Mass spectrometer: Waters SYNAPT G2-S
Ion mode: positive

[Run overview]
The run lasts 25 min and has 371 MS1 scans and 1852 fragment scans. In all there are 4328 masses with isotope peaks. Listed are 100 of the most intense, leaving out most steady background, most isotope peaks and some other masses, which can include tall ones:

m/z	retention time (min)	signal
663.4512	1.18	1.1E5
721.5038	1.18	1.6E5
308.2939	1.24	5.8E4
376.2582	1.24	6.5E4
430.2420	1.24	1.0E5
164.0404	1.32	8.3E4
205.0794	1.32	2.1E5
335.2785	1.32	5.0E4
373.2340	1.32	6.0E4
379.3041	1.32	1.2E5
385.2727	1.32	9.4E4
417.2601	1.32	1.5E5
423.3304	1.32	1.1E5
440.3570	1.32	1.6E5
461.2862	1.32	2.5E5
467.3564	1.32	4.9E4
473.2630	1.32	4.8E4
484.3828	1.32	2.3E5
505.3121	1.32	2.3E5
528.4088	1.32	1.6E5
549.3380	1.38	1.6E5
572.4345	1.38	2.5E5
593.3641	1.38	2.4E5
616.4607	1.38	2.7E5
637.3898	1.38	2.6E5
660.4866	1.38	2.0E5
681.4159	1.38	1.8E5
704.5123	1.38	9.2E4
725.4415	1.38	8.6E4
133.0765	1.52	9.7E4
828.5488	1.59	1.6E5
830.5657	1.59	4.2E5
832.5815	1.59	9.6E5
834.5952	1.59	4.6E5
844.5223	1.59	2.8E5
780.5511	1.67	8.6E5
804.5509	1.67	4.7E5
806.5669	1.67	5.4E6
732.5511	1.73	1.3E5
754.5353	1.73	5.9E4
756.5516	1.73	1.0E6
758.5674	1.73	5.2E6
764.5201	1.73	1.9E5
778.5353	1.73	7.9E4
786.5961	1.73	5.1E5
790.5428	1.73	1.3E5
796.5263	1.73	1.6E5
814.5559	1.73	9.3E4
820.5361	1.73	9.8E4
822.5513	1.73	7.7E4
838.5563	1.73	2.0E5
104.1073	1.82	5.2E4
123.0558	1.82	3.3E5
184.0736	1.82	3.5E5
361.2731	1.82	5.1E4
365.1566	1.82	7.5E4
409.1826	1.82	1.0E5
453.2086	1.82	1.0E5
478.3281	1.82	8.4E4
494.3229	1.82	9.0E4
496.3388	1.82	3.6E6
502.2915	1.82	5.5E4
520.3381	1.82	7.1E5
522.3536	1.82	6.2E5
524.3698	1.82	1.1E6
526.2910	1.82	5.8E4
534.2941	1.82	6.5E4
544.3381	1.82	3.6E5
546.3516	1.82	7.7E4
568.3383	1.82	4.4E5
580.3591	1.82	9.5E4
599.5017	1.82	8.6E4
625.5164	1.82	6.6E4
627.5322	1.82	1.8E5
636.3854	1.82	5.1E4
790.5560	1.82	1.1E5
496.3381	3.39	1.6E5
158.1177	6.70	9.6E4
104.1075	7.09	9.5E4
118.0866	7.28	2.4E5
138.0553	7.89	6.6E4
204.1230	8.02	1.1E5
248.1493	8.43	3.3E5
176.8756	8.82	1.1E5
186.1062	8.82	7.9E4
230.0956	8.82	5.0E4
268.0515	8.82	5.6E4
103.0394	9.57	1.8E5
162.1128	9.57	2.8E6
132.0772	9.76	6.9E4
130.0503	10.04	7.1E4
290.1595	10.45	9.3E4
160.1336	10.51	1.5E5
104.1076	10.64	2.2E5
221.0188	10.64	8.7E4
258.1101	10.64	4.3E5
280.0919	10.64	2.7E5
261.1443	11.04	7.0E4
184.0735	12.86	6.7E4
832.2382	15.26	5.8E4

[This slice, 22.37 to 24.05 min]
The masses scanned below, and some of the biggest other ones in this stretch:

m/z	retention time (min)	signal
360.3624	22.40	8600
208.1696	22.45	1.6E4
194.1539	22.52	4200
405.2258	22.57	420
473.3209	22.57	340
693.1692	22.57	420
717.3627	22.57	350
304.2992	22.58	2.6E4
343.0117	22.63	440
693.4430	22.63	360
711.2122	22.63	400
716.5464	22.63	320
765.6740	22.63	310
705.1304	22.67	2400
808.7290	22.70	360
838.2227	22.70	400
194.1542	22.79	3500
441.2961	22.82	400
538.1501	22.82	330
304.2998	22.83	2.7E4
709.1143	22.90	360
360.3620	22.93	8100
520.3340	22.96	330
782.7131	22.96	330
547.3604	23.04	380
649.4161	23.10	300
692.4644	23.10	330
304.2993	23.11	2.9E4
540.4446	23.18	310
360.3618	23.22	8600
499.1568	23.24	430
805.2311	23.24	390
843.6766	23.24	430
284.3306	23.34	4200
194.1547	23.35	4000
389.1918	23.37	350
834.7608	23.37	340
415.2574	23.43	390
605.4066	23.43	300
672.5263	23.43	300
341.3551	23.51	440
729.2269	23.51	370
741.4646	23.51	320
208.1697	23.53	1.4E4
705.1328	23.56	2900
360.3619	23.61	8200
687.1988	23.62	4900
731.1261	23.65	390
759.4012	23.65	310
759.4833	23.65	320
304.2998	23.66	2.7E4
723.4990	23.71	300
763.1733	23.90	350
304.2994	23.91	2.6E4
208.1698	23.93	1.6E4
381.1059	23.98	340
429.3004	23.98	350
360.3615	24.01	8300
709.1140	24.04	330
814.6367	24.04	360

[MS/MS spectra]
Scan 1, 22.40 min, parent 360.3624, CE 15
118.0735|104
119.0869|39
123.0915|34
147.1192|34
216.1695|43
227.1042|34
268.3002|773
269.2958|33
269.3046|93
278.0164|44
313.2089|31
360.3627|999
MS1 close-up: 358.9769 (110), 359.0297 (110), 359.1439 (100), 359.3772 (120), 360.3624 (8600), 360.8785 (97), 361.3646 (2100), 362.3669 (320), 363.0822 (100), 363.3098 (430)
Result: Tentatively Cetalkonium, CCCCCCCCCCCCCCCC[N+](C)(C)Cc1ccccc1 or a related isomer (C25H46N, [M]+). Likely class: Benzene and substituted derivatives.
Peak assignments:
m/z 119.0869 C9H11+
m/z 268.3002 C18H38N+
m/z 360.3627 C25H46N+ (precursor)

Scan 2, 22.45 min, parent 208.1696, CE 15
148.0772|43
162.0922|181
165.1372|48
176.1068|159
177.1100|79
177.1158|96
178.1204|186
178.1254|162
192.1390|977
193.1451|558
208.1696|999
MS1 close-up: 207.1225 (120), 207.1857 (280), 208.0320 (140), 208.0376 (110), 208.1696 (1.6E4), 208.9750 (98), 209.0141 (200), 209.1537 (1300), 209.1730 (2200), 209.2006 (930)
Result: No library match. Tentative formulas, best first: C13H22NO+ 0.47.

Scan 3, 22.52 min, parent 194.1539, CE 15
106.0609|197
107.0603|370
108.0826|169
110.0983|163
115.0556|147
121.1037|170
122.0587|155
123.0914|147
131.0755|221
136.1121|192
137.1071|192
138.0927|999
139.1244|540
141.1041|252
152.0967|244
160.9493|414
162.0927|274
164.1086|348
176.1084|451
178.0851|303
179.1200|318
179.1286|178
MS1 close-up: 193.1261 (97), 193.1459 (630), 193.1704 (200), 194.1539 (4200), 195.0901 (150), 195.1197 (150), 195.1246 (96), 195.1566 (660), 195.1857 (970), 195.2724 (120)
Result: Tentative composition C12H20NO+. Some main peaks are unassigned, so the spectrum may be mixed.

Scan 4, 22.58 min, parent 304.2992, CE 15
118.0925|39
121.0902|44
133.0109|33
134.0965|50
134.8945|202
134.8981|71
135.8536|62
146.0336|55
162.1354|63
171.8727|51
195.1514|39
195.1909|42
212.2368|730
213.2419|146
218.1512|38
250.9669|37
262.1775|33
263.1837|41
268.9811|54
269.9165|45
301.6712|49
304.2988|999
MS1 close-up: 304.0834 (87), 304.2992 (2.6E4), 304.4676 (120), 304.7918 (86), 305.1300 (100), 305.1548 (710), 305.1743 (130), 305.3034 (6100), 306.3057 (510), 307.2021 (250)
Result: Tentatively Benzododecinium, CCCCCCCCCCCC[N+](C)(C)Cc1ccccc1 or a related isomer (C21H38N, [M]+). Likely class: Benzene and substituted derivatives.
Peak assignments:
m/z 134.0965 C9H12N+
m/z 212.2368 C14H30N+
m/z 304.2988 C21H38N+ (precursor)

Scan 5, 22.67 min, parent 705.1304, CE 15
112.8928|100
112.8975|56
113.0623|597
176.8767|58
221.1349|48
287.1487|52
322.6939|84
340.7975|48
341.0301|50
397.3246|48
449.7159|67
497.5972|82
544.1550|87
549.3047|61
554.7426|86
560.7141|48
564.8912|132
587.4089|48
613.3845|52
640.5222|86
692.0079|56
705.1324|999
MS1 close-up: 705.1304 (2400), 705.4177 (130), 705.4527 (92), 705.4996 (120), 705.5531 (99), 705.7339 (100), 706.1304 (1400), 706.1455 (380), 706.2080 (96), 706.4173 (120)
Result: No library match. No formula scored well.

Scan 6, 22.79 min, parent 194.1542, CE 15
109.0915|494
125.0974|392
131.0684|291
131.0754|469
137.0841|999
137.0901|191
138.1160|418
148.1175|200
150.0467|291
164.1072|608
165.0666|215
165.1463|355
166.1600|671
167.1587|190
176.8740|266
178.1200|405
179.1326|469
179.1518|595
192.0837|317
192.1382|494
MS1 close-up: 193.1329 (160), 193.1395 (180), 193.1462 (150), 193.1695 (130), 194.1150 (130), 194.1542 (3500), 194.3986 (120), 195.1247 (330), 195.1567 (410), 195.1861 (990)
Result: Tentative composition C12H20NO+. This scan alone may not settle the call. Some main peaks are unassigned, so the spectrum may be mixed.

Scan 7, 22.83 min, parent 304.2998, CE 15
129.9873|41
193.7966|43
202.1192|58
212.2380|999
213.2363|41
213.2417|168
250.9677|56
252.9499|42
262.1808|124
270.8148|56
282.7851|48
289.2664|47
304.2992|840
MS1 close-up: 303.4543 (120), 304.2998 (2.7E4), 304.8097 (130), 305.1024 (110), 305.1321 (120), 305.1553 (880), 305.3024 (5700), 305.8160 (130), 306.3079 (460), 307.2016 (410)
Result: Tentatively Benzododecinium, CCCCCCCCCCCC[N+](C)(C)Cc1ccccc1 or a related isomer (C21H38N, [M]+). Likely class: Benzene and substituted derivatives.
Peak assignments:
m/z 212.2380 C14H30N+
m/z 304.2992 C21H38N+ (precursor)

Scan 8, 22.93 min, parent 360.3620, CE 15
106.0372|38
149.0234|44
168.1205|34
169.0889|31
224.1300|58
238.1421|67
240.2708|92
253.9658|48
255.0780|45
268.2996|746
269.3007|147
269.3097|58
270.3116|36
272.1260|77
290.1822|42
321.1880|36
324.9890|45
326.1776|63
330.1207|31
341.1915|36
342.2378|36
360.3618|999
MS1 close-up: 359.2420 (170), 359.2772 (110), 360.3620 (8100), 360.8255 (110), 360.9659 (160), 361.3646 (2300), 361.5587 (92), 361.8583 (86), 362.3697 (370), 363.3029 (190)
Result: Tentatively Cetalkonium, CCCCCCCCCCCCCCCC[N+](C)(C)Cc1ccccc1 or a related isomer (C25H46N, [M]+). Likely class: Benzene and substituted derivatives.
Peak assignments:
m/z 268.2996 C18H38N+
m/z 360.3618 C25H46N+ (precursor)

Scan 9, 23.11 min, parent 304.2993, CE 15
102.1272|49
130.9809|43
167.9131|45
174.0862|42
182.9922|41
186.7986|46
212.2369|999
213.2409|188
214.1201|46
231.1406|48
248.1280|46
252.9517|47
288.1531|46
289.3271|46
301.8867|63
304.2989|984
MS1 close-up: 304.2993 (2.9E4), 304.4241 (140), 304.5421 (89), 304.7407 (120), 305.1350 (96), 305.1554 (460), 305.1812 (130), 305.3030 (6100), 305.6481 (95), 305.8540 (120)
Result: Tentatively Benzododecinium, CCCCCCCCCCCC[N+](C)(C)Cc1ccccc1 or a related isomer (C21H38N, [M]+). Likely class: Benzene and substituted derivatives.
Peak assignments:
m/z 102.1272 C6H16N+
m/z 212.2369 C14H30N+
m/z 304.2989 C21H38N+ (precursor)

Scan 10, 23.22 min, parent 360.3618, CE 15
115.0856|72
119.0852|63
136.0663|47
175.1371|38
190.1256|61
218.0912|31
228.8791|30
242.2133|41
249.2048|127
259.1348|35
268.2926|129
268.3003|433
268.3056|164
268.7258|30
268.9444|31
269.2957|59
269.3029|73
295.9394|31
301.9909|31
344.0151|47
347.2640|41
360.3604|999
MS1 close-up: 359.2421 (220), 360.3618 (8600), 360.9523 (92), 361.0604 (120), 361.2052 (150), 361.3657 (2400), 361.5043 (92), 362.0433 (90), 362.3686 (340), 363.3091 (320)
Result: Tentatively Cetalkonium, CCCCCCCCCCCCCCCC[N+](C)(C)Cc1ccccc1 or a related isomer (C25H46N, [M]+).

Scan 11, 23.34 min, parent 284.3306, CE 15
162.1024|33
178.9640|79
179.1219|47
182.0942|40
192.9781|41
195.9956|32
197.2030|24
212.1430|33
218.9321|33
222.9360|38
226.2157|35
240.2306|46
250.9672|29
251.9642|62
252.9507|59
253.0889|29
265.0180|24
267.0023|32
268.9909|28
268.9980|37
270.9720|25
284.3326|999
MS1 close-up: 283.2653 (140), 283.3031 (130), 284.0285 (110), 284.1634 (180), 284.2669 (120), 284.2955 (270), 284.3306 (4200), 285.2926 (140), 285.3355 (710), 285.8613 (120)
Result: Tentative composition C19H42N+.

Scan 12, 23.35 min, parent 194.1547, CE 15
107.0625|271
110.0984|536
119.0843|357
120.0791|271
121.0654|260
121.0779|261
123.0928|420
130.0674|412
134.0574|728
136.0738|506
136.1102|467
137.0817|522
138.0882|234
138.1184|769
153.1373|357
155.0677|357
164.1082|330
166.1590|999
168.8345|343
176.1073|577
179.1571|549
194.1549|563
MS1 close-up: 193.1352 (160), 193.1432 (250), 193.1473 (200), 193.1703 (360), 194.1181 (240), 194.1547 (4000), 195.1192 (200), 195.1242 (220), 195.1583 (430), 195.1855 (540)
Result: Tentative composition C12H20NO+. This scan alone may not settle the call. Some main peaks are unassigned, so the spectrum may be mixed.

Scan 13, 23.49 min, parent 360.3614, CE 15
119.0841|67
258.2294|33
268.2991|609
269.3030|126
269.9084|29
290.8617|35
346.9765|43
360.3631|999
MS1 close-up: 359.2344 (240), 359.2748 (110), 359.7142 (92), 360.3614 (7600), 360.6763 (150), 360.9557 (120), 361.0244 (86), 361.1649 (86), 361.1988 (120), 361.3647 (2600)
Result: Tentatively Cetalkonium, CCCCCCCCCCCCCCCC[N+](C)(C)Cc1ccccc1 or a related isomer (C25H46N, [M]+). Likely class: Benzene and substituted derivatives.
Peak assignments:
m/z 268.2991 C18H38N+
m/z 360.3631 C25H46N+ (precursor)

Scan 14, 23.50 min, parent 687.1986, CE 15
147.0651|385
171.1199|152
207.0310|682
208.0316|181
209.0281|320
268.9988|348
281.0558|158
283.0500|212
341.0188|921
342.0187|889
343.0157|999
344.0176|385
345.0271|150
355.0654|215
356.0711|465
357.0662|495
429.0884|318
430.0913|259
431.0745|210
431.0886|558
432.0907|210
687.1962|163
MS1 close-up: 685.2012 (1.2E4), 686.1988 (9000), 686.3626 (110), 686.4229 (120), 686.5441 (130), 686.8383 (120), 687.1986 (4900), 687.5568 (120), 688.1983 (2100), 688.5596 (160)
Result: Reads as siloxane background ion. This scan alone may not settle the call.

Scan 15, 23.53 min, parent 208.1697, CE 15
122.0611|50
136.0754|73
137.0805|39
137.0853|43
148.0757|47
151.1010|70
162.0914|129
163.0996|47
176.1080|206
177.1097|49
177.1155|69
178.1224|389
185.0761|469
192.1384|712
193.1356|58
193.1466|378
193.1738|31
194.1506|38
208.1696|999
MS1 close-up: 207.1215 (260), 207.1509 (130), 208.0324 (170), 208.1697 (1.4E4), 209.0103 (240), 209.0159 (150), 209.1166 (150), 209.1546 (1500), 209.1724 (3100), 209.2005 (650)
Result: Tentative composition C13H22NO+.
Peak assignments:
m/z 122.0611 C7H8NO+
m/z 136.0754 C8H10NO+
m/z 178.1224 C11H16NO+
m/z 192.1384 C12H18NO+
m/z 193.1466 C12H19NO+•
m/z 208.1696 C13H22NO+ (precursor)
Ranked candidates for C13H21NO [M+H]+:
CC(C)(C)c1ccc(O)c(C(C)(C)C)n1 (in silico): 0.13
something else: 0.87

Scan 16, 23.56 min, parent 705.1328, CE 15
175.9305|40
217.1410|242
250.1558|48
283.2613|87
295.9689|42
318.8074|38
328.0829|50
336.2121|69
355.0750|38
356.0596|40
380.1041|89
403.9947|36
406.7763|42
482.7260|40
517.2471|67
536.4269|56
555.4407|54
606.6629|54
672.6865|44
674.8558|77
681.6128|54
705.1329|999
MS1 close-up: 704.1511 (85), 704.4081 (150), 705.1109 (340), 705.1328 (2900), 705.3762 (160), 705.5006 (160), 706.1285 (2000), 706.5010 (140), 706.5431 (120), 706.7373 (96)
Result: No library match. No formula scored well.

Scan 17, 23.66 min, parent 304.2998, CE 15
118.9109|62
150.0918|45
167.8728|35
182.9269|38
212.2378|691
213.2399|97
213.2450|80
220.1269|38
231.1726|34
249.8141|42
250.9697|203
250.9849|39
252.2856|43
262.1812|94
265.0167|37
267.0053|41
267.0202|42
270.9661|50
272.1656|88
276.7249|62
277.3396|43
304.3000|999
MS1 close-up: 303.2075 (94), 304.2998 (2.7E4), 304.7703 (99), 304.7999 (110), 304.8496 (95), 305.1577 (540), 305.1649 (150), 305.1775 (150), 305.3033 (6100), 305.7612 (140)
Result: Tentatively Benzododecinium, CCCCCCCCCCCC[N+](C)(C)Cc1ccccc1 or a related isomer (C21H38N, [M]+). Likely class: Benzene and substituted derivatives.
Peak assignments:
m/z 212.2378 C14H30N+
m/z 304.3000 C21H38N+ (precursor)

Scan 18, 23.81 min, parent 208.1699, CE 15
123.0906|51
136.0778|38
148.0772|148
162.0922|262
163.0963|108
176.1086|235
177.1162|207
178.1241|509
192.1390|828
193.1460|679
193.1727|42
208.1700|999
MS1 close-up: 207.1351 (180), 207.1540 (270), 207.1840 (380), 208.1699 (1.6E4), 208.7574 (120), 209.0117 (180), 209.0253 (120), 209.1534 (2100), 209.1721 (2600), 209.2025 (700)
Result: Tentative composition C13H22NO+.
Peak assignments:
m/z 178.1241 C11H16NO+
m/z 192.1390 C12H18NO+
m/z 193.1460 C12H19NO+•
m/z 208.1700 C13H22NO+ (precursor)
Ranked candidates for C13H21NO [M+H]+:
CC(C)(C)c1ccc(O)c(C(C)(C)C)n1 (in silico): 0.13
something else: 0.87

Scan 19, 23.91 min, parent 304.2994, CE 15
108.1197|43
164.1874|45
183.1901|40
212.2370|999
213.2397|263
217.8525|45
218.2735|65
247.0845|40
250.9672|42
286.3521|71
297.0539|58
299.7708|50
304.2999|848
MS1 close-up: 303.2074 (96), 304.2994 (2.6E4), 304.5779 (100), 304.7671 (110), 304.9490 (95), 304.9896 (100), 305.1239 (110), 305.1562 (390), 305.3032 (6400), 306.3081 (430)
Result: Tentatively Benzododecinium, CCCCCCCCCCCC[N+](C)(C)Cc1ccccc1 or a related isomer (C21H38N, [M]+). Likely class: Benzene and substituted derivatives.
Peak assignments:
m/z 212.2370 C14H30N+
m/z 304.2999 C21H38N+ (precursor)

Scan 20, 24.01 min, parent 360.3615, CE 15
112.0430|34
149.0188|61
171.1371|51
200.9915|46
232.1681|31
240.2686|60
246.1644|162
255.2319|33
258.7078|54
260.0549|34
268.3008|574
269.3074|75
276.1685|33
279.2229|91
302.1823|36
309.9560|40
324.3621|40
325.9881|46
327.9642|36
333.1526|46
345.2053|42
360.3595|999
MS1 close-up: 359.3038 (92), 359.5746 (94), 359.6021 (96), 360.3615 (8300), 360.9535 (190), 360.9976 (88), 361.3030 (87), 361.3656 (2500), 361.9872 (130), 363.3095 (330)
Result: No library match. Tentative formulas, best first: C25H46N+ 0.19.

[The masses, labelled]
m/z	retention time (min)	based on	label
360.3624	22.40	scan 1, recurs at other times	tentatively Cetalkonium or an isomer, C25H46N [M]+, usually a lab contaminant (perhaps background, or a peak's tail)
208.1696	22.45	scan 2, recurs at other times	unknown (perhaps background, or a peak's tail)
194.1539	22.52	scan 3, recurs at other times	tentatively C12H20NO+ (the spectrum may be mixed) (perhaps background, or a peak's tail)
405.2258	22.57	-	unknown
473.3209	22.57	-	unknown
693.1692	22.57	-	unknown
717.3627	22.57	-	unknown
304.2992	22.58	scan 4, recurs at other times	tentatively Benzododecinium or an isomer, C21H38N [M]+, usually a lab contaminant (perhaps background, or a peak's tail)
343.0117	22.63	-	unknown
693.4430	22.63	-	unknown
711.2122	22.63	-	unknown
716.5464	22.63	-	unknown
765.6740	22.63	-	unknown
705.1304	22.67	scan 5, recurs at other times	unknown (perhaps background, or a peak's tail)
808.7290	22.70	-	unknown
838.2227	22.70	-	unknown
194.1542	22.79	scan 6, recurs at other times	tentatively C12H20NO+ (the spectrum may be mixed) (perhaps background, or a peak's tail)
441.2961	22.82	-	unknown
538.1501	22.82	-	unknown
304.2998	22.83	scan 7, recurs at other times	tentatively Benzododecinium or an isomer, C21H38N [M]+, usually a lab contaminant (perhaps background, or a peak's tail)
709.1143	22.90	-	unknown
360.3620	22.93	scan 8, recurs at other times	tentatively Cetalkonium or an isomer, C25H46N [M]+, usually a lab contaminant (perhaps background, or a peak's tail)
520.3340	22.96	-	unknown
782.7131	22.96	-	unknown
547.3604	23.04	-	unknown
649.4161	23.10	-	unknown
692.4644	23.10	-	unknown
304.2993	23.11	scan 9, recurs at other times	tentatively Benzododecinium or an isomer, C21H38N [M]+, usually a lab contaminant (perhaps background, or a peak's tail)
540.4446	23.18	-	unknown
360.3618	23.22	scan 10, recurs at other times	tentatively Cetalkonium or an isomer, C25H46N [M]+, usually a lab contaminant (perhaps background, or a peak's tail)
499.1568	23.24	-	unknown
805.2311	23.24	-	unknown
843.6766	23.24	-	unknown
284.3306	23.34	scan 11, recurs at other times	tentatively C19H42N+ (perhaps background, or a peak's tail)
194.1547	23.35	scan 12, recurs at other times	tentatively C12H20NO+ (the spectrum may be mixed) (perhaps background, or a peak's tail)
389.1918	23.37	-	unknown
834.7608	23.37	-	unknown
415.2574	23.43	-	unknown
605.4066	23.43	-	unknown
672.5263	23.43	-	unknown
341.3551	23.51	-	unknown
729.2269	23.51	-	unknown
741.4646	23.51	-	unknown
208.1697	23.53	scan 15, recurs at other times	tentatively C13H22NO+ (perhaps background, or a peak's tail)
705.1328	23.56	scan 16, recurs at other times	unknown (perhaps background, or a peak's tail)
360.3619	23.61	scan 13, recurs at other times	tentatively Cetalkonium or an isomer, C25H46N [M]+, usually a lab contaminant (perhaps background, or a peak's tail)
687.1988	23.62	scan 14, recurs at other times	probably a siloxane background ion (perhaps background, or a peak's tail)
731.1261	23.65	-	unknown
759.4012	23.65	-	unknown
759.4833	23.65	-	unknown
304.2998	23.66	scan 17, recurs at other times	tentatively Benzododecinium or an isomer, C21H38N [M]+, usually a lab contaminant (perhaps background, or a peak's tail)
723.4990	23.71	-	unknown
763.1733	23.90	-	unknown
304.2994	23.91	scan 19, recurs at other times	tentatively Benzododecinium or an isomer, C21H38N [M]+, usually a lab contaminant (perhaps background, or a peak's tail)
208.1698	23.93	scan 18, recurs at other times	tentatively C13H22NO+ (perhaps background, or a peak's tail)
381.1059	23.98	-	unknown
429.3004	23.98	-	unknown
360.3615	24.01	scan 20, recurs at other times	unknown (perhaps background, or a peak's tail)
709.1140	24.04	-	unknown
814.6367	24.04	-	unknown